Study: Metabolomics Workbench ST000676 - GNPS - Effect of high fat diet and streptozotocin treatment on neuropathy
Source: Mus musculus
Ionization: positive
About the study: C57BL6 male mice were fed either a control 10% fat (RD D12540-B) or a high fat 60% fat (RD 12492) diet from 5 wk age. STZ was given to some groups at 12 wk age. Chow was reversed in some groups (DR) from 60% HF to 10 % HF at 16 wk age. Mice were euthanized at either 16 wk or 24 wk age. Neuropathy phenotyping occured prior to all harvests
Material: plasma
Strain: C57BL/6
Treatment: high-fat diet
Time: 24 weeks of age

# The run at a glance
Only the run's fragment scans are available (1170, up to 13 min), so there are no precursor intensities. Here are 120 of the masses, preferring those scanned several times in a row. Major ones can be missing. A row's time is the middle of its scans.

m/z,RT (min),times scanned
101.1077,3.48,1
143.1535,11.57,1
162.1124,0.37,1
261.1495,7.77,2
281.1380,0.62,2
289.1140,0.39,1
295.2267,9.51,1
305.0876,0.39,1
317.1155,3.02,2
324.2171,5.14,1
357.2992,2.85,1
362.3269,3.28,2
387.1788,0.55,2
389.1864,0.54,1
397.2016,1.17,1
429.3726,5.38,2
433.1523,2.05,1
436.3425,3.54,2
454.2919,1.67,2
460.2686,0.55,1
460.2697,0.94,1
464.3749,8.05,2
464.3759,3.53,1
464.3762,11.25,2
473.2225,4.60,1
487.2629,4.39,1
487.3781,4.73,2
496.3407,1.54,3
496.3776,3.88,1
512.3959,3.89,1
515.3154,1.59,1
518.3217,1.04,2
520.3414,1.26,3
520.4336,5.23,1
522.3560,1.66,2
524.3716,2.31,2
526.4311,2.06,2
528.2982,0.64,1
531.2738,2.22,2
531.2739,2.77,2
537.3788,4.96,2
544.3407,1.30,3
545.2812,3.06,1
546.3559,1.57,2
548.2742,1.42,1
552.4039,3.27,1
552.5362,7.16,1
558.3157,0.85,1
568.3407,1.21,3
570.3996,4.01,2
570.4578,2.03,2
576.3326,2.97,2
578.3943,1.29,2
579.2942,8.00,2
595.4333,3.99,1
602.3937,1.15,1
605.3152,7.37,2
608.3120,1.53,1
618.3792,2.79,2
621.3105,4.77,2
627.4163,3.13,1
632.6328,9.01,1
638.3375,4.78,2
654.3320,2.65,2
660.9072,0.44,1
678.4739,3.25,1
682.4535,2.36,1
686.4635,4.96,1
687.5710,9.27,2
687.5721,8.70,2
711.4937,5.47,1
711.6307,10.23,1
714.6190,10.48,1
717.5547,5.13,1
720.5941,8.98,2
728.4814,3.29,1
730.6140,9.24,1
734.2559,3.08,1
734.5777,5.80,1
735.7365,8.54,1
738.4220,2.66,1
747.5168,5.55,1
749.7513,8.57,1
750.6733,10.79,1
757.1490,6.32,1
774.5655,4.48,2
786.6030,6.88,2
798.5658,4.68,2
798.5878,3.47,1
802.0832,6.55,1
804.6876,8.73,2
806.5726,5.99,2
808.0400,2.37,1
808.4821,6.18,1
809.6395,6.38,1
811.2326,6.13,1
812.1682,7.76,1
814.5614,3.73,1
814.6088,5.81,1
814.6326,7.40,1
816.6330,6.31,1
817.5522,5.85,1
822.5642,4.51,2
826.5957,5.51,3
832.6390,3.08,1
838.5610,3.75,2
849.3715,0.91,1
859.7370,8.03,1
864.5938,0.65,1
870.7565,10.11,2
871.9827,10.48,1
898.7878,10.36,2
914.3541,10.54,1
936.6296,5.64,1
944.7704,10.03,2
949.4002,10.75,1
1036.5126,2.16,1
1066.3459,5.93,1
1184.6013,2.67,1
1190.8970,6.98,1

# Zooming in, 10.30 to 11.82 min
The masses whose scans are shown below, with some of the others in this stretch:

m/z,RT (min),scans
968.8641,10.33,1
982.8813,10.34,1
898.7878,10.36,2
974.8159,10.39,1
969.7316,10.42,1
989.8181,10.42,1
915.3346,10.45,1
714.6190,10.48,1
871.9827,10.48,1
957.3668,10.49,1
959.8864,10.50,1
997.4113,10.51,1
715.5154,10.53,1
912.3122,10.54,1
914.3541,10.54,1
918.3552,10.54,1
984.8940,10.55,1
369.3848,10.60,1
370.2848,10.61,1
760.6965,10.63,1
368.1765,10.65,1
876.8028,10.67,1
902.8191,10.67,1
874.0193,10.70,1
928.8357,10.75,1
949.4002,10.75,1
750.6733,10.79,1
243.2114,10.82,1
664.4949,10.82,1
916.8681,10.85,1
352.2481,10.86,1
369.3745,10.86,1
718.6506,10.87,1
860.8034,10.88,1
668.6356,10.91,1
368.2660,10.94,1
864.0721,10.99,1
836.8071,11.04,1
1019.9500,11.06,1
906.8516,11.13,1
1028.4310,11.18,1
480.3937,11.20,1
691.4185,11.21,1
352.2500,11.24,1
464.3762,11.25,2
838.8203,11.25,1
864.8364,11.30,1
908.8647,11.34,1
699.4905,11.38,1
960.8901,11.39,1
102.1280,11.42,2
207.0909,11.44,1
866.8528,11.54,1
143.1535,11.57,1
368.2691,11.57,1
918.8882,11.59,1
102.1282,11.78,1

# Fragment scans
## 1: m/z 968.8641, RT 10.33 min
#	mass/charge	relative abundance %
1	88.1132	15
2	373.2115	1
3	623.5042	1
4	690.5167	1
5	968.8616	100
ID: Ion formula probably C62H114NO6+. This scan alone may not settle the call.

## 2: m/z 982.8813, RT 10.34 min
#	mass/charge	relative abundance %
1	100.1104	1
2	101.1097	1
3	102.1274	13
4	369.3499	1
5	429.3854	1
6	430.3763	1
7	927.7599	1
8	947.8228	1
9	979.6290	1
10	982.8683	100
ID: Ion formula probably C63H116NO6+. This scan alone may not settle the call.

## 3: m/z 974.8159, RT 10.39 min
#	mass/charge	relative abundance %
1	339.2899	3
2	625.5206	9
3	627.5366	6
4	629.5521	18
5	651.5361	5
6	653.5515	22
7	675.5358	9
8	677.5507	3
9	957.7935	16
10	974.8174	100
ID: Peaks explained: 957.7935 C63H105O6+, 675.5358 C45H71O4+, 653.5515 C43H73O4+. Ion formula C63H108NO6+; adduct and structure open. Likely class: Glycerolipids.

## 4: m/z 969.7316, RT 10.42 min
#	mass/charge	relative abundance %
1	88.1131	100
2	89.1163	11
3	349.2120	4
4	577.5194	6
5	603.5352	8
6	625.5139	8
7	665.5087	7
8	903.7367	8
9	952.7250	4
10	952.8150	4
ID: Ion formula probably C61H102KO6+. Another ion of the same compound would help confirm this.

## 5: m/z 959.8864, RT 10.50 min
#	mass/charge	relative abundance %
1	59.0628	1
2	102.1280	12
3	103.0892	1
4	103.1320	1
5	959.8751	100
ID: Ion formula C61H116NO6+; adduct and structure open. What was isolated is the M+1 isotope of that ion.

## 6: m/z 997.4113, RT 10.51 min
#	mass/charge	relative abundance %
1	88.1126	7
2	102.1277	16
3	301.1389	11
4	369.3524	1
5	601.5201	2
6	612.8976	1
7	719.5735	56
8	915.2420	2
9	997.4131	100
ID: By mass alone: 102.1277 C6H16N+, 88.1126 C5H14N+.

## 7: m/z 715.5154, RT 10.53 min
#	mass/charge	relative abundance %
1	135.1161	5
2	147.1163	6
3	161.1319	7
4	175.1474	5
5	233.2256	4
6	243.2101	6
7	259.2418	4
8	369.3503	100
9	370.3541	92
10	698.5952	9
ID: By mass alone: 161.1319 C12H17+, 147.1163 C11H15+.

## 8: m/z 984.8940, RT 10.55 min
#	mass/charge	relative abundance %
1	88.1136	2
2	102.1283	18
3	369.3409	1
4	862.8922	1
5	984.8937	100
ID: Ion formula probably C63H118NO6+.

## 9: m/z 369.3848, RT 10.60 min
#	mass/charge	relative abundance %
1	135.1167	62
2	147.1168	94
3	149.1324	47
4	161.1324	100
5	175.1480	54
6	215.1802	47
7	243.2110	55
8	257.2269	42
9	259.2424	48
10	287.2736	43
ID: By mass alone: 161.1324 C12H17+, 149.1324 C11H17+, 147.1168 C11H15+, 135.1167 C10H15+. Candidate ion formulas, none certain: C23H49N2O+, score 0.15.

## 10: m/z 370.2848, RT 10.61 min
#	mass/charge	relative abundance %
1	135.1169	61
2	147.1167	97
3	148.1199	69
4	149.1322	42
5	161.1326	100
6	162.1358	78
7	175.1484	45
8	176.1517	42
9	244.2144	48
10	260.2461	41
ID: By mass alone: 161.1326 C12H17+, 149.1322 C11H17+, 147.1167 C11H15+, 135.1169 C10H15+.

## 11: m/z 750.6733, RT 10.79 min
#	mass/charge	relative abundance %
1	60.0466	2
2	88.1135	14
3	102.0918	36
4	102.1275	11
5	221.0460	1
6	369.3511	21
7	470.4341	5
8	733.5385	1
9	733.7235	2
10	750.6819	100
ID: By mass alone: 102.1275 C6H16N+, 102.0918 C5H12NO+.

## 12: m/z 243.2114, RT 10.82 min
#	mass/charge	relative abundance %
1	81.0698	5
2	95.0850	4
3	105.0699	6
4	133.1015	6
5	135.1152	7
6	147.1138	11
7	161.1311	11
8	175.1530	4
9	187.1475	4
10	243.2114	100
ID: Neutral losses: C4H8 to 187.1475. Assigned ions: 133.1015 C10H13+, 105.0699 C8H9+, 81.0698 C6H9+. Ion formula C18H27+; adduct and structure open.

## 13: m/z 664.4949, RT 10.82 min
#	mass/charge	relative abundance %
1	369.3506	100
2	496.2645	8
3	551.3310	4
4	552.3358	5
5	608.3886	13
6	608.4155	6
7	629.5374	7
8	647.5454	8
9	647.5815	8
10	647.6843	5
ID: Ion formula probably C39H70NO5S+. This scan alone may not settle the call.

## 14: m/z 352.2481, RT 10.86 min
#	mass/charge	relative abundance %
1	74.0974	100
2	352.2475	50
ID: Ion formula C20H34NO4+; adduct and structure open. This scan alone may not settle the call.

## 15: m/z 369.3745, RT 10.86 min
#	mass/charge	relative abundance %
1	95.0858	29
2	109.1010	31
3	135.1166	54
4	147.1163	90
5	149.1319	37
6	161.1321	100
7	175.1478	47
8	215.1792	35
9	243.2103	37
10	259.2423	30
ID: By mass alone: 161.1321 C12H17+, 149.1319 C11H17+, 147.1163 C11H15+, 135.1166 C10H15+, 109.1010 C8H13+. Candidate ion formulas, none certain: C24H49O2+, score 0.36.

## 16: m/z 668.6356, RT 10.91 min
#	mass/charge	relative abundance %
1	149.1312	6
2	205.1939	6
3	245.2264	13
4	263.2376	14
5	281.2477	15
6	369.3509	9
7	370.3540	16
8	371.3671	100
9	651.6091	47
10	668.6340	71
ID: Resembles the [M+NH4]+ spectrum of CE 18:2 (m/z 666.6184); the precursor differs by +H2. Formula C45H78O2, [M+NH4]+. The link is tentative.

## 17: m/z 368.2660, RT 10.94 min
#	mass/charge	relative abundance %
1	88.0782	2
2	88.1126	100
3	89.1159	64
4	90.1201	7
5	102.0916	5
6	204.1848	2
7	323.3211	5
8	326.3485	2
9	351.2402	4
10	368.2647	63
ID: By mass alone: 102.0916 C5H12NO+, 88.1126 C5H14N+.

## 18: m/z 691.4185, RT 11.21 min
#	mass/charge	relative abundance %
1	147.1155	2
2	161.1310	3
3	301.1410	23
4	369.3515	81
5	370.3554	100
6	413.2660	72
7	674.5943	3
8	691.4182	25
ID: Assigned product ions: 369.3515 C27H45+, 301.1410 C16H22NaO4+. Ion formula probably C40H60NaO8+.

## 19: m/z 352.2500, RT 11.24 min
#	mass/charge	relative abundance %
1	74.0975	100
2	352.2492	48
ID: Ion formula C20H34NO4+; adduct and structure open. This scan alone may not settle the call.

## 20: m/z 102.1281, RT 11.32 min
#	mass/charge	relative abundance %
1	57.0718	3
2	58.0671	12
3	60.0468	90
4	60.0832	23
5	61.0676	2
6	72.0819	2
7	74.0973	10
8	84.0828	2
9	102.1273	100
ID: Neutral losses: C2H4 to 74.0973. Ion formula probably C6H16N+. Some main peaks are unassigned, so the spectrum may be mixed.

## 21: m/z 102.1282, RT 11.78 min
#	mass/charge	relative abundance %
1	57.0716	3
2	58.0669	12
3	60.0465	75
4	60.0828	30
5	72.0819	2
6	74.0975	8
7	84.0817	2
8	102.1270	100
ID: Neutral losses: C2H4 to 74.0975. Ion formula probably C6H16N+.

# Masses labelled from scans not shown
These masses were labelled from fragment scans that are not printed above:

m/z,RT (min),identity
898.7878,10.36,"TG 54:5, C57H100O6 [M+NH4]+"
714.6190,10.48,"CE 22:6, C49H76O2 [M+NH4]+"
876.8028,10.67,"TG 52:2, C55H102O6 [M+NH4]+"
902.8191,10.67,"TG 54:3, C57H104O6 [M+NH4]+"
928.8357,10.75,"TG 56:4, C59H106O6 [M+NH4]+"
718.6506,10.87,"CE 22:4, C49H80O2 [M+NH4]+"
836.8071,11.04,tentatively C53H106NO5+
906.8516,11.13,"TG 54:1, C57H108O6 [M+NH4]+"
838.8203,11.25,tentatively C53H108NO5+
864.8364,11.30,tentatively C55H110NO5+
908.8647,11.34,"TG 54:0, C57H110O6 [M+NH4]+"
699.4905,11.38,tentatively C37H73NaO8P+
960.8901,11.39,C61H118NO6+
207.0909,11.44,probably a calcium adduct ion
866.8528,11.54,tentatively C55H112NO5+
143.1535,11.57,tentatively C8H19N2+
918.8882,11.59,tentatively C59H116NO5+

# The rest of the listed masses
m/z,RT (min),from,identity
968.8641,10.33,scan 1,tentatively C62H114NO6+
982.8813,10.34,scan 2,tentatively C63H116NO6+
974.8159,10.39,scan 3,C63H108NO6+
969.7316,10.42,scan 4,tentatively C61H102KO6+
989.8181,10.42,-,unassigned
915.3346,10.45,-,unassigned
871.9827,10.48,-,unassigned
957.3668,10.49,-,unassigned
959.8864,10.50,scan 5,perhaps an isotope peak of C61H116NO6+
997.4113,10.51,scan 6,unassigned
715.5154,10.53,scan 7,unassigned
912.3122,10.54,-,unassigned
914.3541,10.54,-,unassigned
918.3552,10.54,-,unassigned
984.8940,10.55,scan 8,tentatively C63H118NO6+
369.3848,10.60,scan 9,unassigned
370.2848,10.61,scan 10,unassigned
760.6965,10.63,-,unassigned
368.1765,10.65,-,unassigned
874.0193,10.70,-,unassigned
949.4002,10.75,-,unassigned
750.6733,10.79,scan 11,unassigned
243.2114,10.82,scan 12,probably C18H27+
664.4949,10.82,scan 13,tentatively C39H70NO5S+
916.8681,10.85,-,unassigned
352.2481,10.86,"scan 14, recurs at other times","probably C20H34NO4+ (perhaps background, or a peak's tail)"
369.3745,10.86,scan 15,unassigned
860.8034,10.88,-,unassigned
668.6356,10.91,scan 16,probably C45H78O2 [M+NH4]+
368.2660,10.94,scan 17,unassigned
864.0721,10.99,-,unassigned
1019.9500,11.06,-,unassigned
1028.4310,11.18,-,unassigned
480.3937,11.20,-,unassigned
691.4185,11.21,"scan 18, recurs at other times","tentatively C40H60NaO8+ (perhaps background, or a peak's tail)"
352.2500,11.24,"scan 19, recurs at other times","probably C20H34NO4+ (perhaps background, or a peak's tail)"
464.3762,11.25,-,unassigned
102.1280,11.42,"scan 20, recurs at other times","tentatively C6H16N+ (the spectrum may be mixed) (perhaps background, or a peak's tail)"
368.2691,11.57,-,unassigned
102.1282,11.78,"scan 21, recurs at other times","tentatively C6H16N+ (perhaps background, or a peak's tail)"